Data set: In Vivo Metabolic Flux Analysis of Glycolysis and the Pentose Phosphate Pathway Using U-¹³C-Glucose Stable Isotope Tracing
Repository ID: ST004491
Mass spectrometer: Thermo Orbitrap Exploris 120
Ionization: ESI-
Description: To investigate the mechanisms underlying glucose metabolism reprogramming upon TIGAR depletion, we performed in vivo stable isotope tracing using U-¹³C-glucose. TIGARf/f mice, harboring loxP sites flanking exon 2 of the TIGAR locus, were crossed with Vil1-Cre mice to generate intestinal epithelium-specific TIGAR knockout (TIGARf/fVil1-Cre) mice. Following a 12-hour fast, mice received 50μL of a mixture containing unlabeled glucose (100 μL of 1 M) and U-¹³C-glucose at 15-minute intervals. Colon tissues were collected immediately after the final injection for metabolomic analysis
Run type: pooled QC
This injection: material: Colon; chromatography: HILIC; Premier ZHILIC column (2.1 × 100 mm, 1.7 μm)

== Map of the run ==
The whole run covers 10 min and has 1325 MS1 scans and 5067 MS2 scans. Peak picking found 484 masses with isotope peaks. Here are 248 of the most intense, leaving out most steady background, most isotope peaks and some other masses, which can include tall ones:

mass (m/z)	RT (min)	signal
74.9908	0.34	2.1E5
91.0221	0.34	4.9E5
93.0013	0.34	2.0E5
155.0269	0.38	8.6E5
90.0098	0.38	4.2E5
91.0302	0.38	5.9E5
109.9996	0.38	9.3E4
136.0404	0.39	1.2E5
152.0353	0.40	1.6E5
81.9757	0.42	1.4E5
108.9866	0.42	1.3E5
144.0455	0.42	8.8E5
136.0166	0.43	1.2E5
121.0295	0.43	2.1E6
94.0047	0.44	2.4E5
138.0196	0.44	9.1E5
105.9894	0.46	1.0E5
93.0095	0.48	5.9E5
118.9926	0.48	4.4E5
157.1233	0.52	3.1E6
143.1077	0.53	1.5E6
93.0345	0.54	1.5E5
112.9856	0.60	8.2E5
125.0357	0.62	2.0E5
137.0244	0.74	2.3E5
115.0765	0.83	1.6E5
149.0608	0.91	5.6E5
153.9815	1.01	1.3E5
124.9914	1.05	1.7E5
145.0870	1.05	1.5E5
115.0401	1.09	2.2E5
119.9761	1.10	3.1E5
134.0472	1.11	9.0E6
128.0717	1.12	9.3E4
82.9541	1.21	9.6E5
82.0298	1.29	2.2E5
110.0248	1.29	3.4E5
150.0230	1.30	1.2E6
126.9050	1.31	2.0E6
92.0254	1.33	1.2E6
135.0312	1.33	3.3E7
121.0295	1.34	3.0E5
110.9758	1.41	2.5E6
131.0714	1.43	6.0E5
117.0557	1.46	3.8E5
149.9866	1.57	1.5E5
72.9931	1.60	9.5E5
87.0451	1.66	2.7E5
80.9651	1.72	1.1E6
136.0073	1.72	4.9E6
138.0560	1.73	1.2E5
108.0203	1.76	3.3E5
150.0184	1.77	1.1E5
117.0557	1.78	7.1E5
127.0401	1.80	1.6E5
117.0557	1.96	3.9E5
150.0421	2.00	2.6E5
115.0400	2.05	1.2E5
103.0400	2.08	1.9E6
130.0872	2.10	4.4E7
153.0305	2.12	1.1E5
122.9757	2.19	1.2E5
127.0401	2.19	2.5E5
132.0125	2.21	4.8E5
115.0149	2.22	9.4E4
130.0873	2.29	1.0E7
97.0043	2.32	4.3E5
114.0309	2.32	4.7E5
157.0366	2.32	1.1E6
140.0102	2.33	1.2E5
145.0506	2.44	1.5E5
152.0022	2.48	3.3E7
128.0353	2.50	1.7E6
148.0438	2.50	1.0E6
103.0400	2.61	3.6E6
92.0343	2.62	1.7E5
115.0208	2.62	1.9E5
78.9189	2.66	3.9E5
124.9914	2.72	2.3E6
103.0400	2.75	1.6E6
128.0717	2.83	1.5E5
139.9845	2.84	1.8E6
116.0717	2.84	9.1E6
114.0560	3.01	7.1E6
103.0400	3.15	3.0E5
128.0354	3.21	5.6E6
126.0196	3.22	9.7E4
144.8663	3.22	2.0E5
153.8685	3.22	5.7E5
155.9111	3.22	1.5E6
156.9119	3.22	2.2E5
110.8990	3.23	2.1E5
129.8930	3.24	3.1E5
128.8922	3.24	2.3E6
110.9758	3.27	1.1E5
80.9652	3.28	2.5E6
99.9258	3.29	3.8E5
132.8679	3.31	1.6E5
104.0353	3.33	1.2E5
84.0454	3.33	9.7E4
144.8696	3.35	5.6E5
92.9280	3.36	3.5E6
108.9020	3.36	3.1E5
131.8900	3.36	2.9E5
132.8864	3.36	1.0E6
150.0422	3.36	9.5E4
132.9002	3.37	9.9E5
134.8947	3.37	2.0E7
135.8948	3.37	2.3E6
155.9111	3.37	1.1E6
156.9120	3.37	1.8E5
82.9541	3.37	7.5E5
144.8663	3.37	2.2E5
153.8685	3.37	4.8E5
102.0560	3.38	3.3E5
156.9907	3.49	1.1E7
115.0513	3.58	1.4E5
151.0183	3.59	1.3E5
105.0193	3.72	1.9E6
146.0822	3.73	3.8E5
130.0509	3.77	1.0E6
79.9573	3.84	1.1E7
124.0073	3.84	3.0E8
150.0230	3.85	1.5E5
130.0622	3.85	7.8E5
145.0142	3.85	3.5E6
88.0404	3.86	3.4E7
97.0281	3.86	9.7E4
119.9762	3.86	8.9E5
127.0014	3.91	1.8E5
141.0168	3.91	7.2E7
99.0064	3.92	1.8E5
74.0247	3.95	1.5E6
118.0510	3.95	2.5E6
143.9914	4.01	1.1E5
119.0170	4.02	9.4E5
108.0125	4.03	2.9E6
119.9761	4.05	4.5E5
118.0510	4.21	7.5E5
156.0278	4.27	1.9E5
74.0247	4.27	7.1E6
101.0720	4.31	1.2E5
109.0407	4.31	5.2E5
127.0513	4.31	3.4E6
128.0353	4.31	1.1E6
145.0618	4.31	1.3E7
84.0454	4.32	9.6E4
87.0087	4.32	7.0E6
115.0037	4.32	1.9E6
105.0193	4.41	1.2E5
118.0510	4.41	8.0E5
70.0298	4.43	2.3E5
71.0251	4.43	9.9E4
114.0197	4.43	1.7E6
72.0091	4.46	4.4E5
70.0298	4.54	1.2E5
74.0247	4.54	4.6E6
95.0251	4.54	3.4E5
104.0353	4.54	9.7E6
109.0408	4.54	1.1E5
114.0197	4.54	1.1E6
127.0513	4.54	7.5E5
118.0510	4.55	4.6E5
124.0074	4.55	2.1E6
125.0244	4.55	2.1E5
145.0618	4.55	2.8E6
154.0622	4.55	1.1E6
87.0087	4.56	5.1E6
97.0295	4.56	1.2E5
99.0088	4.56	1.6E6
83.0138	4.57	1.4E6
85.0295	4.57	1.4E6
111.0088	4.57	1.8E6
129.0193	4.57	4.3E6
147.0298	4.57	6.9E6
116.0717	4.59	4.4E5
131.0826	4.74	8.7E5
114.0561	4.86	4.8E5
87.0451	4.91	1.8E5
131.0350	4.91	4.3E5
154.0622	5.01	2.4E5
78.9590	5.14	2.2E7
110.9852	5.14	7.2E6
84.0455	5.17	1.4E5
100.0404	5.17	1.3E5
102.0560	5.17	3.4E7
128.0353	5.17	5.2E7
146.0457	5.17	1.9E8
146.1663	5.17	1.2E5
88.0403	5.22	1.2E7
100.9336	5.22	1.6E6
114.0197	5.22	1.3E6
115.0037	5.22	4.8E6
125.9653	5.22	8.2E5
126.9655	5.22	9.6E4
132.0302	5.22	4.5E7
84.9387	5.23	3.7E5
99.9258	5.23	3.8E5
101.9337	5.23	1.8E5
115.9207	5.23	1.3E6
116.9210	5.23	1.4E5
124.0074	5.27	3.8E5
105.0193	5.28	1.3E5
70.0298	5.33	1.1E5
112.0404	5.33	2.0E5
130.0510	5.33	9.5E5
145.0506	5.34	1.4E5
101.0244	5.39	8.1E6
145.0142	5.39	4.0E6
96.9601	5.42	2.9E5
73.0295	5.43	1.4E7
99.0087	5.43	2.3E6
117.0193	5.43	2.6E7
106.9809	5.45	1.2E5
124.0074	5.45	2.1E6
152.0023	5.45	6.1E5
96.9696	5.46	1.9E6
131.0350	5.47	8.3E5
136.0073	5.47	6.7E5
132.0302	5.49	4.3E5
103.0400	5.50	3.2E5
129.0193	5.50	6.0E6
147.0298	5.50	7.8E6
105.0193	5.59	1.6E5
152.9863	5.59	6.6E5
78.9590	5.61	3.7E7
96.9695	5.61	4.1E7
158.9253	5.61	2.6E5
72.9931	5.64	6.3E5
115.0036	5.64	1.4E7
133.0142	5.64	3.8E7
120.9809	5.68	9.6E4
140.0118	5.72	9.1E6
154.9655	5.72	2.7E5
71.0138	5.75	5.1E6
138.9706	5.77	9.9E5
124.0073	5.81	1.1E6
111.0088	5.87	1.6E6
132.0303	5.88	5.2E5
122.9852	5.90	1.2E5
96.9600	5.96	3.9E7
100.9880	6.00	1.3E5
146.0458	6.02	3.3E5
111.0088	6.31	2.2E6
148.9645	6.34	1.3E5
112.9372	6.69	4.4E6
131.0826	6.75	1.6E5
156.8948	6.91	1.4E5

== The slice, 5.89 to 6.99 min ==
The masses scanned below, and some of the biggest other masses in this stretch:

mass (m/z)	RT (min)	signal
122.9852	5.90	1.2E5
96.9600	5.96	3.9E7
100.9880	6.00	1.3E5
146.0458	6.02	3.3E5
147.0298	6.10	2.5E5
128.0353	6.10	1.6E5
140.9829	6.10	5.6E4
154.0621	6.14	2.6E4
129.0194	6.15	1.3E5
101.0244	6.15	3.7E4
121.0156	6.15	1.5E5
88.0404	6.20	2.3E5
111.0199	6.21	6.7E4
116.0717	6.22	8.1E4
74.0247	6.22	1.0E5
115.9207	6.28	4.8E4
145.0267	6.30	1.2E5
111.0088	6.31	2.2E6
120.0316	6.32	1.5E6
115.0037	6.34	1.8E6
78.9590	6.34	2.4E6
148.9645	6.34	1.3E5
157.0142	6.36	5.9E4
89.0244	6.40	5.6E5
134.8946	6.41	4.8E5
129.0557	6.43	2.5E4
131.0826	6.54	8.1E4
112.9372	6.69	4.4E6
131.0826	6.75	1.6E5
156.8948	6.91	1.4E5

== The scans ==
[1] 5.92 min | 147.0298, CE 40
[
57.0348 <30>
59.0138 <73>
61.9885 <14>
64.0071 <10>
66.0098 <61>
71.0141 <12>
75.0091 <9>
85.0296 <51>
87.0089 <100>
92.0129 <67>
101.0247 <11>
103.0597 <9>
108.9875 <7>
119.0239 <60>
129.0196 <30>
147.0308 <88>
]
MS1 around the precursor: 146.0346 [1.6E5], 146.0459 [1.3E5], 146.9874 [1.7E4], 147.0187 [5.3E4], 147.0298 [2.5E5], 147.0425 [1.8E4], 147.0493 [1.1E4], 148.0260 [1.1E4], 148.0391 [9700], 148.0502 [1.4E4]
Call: The ion is C5H7O5-. Estimated probability 0.95.
Assigned peaks:
57.0348 C3H5O-
59.0138 C2H3O2-
71.0141 C3H3O2-
75.0091 C2H3O3-
85.0296 C4H5O2-
87.0089 C3H3O3-
101.0247 C4H5O3-
129.0196 C5H5O4-
147.0308 C5H7O5- (precursor)

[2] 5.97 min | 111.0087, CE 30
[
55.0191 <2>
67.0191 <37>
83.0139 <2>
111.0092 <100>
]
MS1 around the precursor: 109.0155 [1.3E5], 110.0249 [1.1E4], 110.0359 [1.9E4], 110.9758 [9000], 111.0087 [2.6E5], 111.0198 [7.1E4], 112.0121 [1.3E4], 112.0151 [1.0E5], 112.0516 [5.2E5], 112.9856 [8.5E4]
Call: C5H3O3-; most likely C5H4O3 as [M-H]-. No structure assigned. Estimated probability 0.98.
Chance of each structure for C5H4O3 [M-H]-:
5% 5-hydroxyfuran-2-carbaldehyde, O=Cc1ccc(O)o1
5% 5-hydroxypyran-2-one, O=c1ccc(O)co1
5% 4-hydroxy-5-methylidenefuran-2-one, C=C1OC(=O)C=C1O
5% 3-hydroxy-2H-pyran-2-one, O=c1occcc1O
80% something else
Assigned peaks:
55.0191 C3H3O-
67.0191 C4H3O-
83.0139 C4H3O2-
111.0092 C5H3O3- (precursor)

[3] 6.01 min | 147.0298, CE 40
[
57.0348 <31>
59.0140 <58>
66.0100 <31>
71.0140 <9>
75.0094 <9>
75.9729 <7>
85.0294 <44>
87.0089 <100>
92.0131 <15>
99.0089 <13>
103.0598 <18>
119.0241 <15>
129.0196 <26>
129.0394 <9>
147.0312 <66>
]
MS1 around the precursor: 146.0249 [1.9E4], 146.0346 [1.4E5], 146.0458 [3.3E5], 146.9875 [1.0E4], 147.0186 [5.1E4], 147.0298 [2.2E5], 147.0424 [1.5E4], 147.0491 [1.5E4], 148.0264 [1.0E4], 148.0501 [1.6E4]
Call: The ion is C5H7O5-. Estimated probability 1.00.
Assigned peaks:
57.0348 C3H5O-
59.0140 C2H3O2-
71.0140 C3H3O2-
75.0094 C2H3O3-
85.0294 C4H5O2-
87.0089 C3H3O3-
99.0089 C4H3O3-
129.0196 C5H5O4-
147.0312 C5H7O5- (precursor)

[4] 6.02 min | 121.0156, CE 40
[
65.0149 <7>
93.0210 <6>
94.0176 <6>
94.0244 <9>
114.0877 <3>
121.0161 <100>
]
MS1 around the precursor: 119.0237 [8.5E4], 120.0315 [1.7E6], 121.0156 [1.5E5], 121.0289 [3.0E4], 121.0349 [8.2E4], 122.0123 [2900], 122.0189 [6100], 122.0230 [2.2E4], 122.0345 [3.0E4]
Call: Ion formula probably C4HN4O-.

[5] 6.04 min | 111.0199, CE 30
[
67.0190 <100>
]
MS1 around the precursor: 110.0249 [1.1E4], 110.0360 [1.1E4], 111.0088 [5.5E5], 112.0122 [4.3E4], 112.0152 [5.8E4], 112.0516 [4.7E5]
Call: C4H3N2O2-; most likely C4H4N2O2 as [M-H]-. No structure assigned. The spectrum may be mixed.

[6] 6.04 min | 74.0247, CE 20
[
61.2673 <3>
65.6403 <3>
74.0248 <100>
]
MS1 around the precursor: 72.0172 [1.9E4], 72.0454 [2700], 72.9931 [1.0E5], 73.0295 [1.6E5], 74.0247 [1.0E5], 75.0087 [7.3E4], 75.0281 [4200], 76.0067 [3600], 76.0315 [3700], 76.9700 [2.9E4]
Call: Ion formula probably C2H4NO2-. This scan alone may not settle the call.

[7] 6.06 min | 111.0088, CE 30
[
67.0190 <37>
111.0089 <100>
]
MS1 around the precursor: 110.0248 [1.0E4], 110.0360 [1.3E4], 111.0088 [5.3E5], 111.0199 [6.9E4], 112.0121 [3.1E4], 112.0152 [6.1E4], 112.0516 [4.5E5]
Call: C5H3O3-; most likely C5H4O3 as [M-H]-. No structure assigned. Estimated probability 0.99.
Chance of each structure for C5H4O3 [M-H]-:
14% Citraconic anhydride, CC1=CC(=O)OC1=O
7% 4-hydroxy-5-methylidenefuran-2-one, C=C1OC(=O)C=C1O
4% C=C1C=C(O)C(=O)O1 (in silico)
75% something else
Assigned peaks:
67.0190 C4H3O-
111.0089 C5H3O3- (precursor)

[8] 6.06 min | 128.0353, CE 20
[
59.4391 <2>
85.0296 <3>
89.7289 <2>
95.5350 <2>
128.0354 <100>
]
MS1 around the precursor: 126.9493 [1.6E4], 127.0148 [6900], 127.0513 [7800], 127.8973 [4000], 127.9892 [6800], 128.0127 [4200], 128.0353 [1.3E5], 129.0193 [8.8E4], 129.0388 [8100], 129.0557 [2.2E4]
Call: The ion is C5H6NO3-. This scan alone may not settle the call.

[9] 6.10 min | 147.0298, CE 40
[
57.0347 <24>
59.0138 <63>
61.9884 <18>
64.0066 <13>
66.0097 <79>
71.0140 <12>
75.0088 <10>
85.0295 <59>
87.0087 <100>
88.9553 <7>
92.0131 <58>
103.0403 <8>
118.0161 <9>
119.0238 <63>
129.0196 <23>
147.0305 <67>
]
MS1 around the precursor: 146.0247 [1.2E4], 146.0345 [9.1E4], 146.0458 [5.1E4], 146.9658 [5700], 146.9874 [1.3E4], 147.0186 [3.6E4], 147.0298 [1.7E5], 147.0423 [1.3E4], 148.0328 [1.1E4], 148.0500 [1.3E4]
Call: The ion is C5H7O5-. Estimated probability 0.95.
Assigned peaks:
57.0347 C3H5O-
59.0138 C2H3O2-
71.0140 C3H3O2-
75.0088 C2H3O3-
85.0295 C4H5O2-
87.0087 C3H3O3-
103.0403 C4H7O3-
129.0196 C5H5O4-
147.0305 C5H7O5- (precursor)

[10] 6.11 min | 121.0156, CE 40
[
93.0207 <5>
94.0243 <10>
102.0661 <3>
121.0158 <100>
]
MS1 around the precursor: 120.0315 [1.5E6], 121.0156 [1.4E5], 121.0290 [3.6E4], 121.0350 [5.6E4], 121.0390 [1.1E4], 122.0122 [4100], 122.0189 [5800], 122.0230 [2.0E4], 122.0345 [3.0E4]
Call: Ion formula probably C4HN4O-. This scan alone may not settle the call.

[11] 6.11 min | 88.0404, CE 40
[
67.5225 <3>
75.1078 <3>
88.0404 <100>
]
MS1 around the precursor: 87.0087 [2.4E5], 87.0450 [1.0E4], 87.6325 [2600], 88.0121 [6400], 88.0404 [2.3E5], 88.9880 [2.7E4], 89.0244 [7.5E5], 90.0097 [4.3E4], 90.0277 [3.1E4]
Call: Ion formula probably C3H6NO2-. This scan alone may not settle the call.

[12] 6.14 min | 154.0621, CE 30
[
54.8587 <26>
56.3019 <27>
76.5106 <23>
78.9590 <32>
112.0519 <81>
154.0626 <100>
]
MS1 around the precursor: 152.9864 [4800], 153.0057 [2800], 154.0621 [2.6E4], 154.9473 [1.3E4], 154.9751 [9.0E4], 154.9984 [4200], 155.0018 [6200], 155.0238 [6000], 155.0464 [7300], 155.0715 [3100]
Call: The ion is C6H8N3O2-.

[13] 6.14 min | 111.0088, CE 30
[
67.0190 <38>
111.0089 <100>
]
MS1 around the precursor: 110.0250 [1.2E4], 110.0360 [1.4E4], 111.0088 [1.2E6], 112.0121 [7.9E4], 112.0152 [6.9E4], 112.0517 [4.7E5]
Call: C5H3O3-; most likely C5H4O3 as [M-H]-. No structure assigned. Estimated probability 0.99.
Chance of each structure for C5H4O3 [M-H]-:
14% Citraconic anhydride, CC1=CC(=O)OC1=O
7% 4-hydroxy-5-methylidenefuran-2-one, C=C1OC(=O)C=C1O
4% C=C1C=C(O)C(=O)O1 (in silico)
75% something else
Assigned peaks:
67.0190 C4H3O-
111.0089 C5H3O3- (precursor)

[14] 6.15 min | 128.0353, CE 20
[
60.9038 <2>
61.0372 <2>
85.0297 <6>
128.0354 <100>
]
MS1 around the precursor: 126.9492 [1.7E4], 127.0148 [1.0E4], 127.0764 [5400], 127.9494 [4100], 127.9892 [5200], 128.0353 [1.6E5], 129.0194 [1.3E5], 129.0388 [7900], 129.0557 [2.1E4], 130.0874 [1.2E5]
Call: The ion is C5H6NO3-. Estimated probability 1.00.
Assigned peaks:
85.0297 C4H5O2-
128.0354 C5H6NO3- (precursor)

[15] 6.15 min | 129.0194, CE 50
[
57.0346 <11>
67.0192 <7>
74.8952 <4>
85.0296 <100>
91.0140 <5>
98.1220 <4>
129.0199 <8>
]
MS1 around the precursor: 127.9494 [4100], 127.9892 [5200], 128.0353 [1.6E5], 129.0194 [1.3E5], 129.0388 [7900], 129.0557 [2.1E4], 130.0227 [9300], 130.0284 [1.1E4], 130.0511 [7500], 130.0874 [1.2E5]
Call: The ion is C5H5O4-. Estimated probability 1.00.
Assigned peaks:
57.0346 C3H5O-
67.0192 C4H3O-
85.0296 C4H5O2-
129.0199 C5H5O4- (precursor)

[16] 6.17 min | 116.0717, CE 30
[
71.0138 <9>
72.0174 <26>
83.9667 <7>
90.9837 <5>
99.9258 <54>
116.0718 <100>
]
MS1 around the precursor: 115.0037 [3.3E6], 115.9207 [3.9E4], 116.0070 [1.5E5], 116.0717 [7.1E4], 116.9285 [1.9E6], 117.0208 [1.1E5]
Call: Ion formula probably C5H10NO2-. The spectrum may be mixed.

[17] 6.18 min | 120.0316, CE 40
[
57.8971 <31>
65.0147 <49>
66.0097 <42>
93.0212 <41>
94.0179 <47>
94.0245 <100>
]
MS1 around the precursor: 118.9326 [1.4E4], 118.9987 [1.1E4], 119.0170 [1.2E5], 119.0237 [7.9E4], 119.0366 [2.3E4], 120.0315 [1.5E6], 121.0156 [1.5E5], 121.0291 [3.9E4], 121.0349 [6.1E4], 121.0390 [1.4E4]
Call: C4H2N5-; most likely C4H3N5 as [M-H]-. No structure assigned. Some main peaks are unassigned, so the spectrum may be mixed.

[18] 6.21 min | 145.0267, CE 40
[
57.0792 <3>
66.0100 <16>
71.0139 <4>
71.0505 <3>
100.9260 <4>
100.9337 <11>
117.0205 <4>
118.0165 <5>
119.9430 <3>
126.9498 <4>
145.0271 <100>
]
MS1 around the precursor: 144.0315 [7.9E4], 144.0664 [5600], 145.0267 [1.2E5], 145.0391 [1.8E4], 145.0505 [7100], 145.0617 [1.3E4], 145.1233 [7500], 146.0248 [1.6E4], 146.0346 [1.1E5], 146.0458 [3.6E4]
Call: The ion is C5HN6-. This scan alone may not settle the call.

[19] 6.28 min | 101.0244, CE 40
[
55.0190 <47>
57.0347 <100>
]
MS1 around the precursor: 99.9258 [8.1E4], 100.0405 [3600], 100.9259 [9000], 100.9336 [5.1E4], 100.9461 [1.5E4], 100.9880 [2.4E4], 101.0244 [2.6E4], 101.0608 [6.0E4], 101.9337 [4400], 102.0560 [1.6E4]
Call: The ion is C4H5O3-. This scan alone may not settle the call. Estimated probability 0.98. The spectrum may be mixed.
Assigned peaks:
55.0190 C3H3O-
57.0347 C3H5O-

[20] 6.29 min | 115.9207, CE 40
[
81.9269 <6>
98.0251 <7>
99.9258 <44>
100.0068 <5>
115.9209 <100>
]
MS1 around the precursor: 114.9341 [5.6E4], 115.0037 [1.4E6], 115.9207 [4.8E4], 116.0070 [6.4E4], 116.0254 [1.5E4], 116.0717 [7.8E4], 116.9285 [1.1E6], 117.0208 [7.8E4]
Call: Reads as inorganic or metal-containing ion. Estimated probability 0.65. The spectrum may be mixed.

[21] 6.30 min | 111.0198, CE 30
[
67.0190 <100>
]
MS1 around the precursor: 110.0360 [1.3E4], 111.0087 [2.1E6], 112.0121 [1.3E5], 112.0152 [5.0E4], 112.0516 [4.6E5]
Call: C4H3N2O2-; most likely C4H4N2O2 as [M-H]-. No structure assigned. The spectrum may be mixed.

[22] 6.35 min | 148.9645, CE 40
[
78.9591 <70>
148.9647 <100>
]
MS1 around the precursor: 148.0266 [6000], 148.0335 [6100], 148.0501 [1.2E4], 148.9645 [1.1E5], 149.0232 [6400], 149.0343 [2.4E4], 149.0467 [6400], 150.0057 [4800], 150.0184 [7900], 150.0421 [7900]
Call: C3H2O5P-; most likely C3H3O5P as [M-H]-. No structure assigned. Estimated probability 0.90.
Chance of each structure for C3H5O6P [M-H-H2O]-:
14% Phosphoenolpyruvate, C=C(OP(=O)(O)O)C(=O)O
86% something else
Assigned peaks:
78.9591 O3P-
148.9647 C3H2O5P- (precursor)

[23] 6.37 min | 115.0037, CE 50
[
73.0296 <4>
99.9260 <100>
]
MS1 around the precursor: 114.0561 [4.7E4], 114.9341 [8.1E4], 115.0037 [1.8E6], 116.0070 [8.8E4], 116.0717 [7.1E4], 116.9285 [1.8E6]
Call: C4H3O4-; most likely C4H4O4 as [M-H]-. No structure assigned. Some main peaks are unassigned, so the spectrum may be mixed.

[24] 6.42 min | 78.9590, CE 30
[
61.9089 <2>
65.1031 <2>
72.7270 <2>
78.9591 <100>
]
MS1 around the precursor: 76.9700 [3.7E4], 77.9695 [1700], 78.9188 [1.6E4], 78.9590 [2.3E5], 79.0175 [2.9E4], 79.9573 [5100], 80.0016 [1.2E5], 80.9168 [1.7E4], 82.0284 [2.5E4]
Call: Ion formula probably O3P-. May be an in-source fragment.

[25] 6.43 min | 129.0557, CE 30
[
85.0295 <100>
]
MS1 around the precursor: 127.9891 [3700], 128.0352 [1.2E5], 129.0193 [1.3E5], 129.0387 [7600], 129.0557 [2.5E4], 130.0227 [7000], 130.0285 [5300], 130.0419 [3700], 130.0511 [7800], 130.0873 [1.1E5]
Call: The ion is C6H9O3-. This scan alone may not settle the call. Estimated probability 0.98. The spectrum may be mixed.
Assigned peaks:
85.0295 C4H5O2-

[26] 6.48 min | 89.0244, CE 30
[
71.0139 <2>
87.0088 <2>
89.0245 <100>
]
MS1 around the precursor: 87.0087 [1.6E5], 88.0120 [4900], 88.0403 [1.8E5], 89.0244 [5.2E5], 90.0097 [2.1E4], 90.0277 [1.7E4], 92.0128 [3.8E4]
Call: C3H5O3-; most likely C3H6O3 as [M-H]-. No structure assigned. Estimated probability 0.92. Likely class: Organooxygen compounds. This scan alone may not settle the call.
Chance of each structure for C3H6O3 [M-H]-:
37% Dihydroxyacetone, O=C(CO)CO
6% 1,1-dihydroxypropan-2-one, CC(=O)C(O)O
5% Lactic acid, CC(O)C(=O)O
52% something else
Assigned peaks:
71.0139 C3H3O2-
89.0245 C3H5O3- (precursor)

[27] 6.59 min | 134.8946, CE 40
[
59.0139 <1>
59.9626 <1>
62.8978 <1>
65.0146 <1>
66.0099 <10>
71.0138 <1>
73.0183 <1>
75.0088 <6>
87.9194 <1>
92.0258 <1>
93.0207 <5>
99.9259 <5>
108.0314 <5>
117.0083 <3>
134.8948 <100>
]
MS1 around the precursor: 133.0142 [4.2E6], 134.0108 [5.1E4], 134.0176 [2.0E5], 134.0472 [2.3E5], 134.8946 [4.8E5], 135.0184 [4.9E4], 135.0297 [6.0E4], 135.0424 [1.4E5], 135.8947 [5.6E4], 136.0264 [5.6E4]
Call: Not annotated.

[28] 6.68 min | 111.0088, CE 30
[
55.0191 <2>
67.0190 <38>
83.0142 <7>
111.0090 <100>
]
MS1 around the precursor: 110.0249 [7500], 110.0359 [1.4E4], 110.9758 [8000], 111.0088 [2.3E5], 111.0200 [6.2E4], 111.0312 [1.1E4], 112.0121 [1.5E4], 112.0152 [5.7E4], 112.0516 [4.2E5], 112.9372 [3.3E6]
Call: C5H3O3-; most likely C5H4O3 as [M-H]-. No structure assigned. Estimated probability 0.98.
Chance of each structure for C5H4O3 [M-H]-:
8% 5-hydroxyfuran-2-carbaldehyde, O=Cc1ccc(O)o1
8% 5-hydroxypyran-2-one, O=c1ccc(O)co1
6% 4-hydroxy-5-methylidenefuran-2-one, C=C1OC(=O)C=C1O
6% 3-hydroxy-2H-pyran-2-one, O=c1occcc1O
72% something else
Assigned peaks:
55.0191 C3H3O-
67.0190 C4H3O-
83.0142 C4H3O2-
111.0090 C5H3O3- (precursor)

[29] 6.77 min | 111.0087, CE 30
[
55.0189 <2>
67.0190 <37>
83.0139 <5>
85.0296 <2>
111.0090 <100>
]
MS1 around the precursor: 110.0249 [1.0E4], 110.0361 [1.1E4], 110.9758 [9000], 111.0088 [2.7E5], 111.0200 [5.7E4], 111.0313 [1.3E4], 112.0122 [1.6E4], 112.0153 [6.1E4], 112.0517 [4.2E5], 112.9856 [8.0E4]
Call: C5H3O3-; most likely C5H4O3 as [M-H]-. No structure assigned. Estimated probability 0.99.
Chance of each structure for C5H4O3 [M-H]-:
14% Citraconic anhydride, CC1=CC(=O)OC1=O
7% 4-hydroxy-5-methylidenefuran-2-one, C=C1OC(=O)C=C1O
4% C=C1C=C(O)C(=O)O1 (in silico)
75% something else
Assigned peaks:
55.0189 C3H3O-
67.0190 C4H3O-
83.0139 C4H3O2-
111.0090 C5H3O3- (precursor)

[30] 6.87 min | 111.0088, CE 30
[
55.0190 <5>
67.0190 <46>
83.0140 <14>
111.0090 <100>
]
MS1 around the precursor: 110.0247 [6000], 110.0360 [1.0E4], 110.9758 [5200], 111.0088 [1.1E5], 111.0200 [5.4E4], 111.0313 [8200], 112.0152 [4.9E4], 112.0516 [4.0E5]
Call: C5H3O3-; most likely C5H4O3 as [M-H]-. No structure assigned. Estimated probability 0.98.
Chance of each structure for C5H4O3 [M-H]-:
8% 5-hydroxyfuran-2-carbaldehyde, O=Cc1ccc(O)o1
8% 5-hydroxypyran-2-one, O=c1ccc(O)co1
6% 4-hydroxy-5-methylidenefuran-2-one, C=C1OC(=O)C=C1O
6% 3-hydroxy-2H-pyran-2-one, O=c1occcc1O
72% something else
Assigned peaks:
55.0190 C3H3O-
67.0190 C4H3O-
83.0140 C4H3O2-
111.0090 C5H3O3- (precursor)

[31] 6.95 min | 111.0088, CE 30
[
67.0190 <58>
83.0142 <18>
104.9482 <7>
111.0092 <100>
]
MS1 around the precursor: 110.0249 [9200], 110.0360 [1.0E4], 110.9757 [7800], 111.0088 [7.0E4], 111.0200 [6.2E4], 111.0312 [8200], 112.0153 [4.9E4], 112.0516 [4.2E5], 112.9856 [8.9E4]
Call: C5H3O3-; most likely C5H4O3 as [M-H]-. No structure assigned. Estimated probability 0.95.
Chance of each structure for C5H4O3 [M-H]-:
26% 3-Furoic acid, O=C(O)c1ccoc1
4% Itaconic anhydride, C=C1CC(=O)OC1=O
70% something else
Assigned peaks:
67.0190 C4H3O-
83.0142 C4H3O2-
111.0092 C5H3O3- (precursor)

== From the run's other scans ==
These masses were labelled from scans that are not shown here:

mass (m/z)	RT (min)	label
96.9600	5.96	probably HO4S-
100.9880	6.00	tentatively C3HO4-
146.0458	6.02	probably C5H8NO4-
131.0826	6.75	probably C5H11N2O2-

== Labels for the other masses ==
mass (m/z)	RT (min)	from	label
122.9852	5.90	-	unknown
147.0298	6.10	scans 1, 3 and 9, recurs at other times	C5H7O5- (perhaps background, or a peak's tail)
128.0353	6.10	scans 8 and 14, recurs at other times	probably C5H6NO3- (perhaps background, or a peak's tail)
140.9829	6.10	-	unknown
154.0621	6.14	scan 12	probably C6H8N3O2-
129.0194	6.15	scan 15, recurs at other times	C5H5O4- (perhaps background, or a peak's tail)
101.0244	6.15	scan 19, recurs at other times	probably C4H5O3- (the spectrum may be mixed) (perhaps background, or a peak's tail)
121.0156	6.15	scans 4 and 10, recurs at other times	tentatively C4HN4O- (perhaps background, or a peak's tail)
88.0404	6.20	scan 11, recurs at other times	tentatively C3H6NO2- (perhaps background, or a peak's tail)
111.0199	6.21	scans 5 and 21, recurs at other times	probably C4H4N2O2 [M-H]- (the spectrum may be mixed) (perhaps background, or a peak's tail)
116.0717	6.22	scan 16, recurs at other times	tentatively C5H10NO2- (the spectrum may be mixed) (perhaps background, or a peak's tail)
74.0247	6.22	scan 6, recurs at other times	tentatively C2H4NO2- (perhaps background, or a peak's tail)
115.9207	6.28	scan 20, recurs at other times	probably an inorganic or metal-containing ion (perhaps background, or a peak's tail)
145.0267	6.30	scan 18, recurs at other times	probably C5HN6- (perhaps background, or a peak's tail)
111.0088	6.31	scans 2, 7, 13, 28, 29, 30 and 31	probably C5H4O3 [M-H]-
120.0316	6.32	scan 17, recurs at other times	probably C4H3N5 [M-H]- (the spectrum may be mixed) (perhaps background, or a peak's tail)
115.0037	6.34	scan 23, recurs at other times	probably C4H4O4 [M-H]- (the spectrum may be mixed) (perhaps background, or a peak's tail)
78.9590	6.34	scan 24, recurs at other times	tentatively O3P- (perhaps background, or a peak's tail)
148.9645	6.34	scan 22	probably C3H3O5P [M-H]-
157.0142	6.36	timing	probably [M+HCOO]- of the molecule that gives 111.0088 (C5H4O3)
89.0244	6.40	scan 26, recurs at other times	probably C3H6O3 [M-H]- (perhaps background, or a peak's tail)
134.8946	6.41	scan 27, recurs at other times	unknown (perhaps background, or a peak's tail)
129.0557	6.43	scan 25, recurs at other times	probably C6H9O3- (the spectrum may be mixed) (perhaps background, or a peak's tail)
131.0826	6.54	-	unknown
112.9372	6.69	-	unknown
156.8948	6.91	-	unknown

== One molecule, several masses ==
- At 6.31 min, 2 masses probably come from one molecule, C5H4O3: 111.0088 [M-H]- and 157.0142 [M+HCOO]-.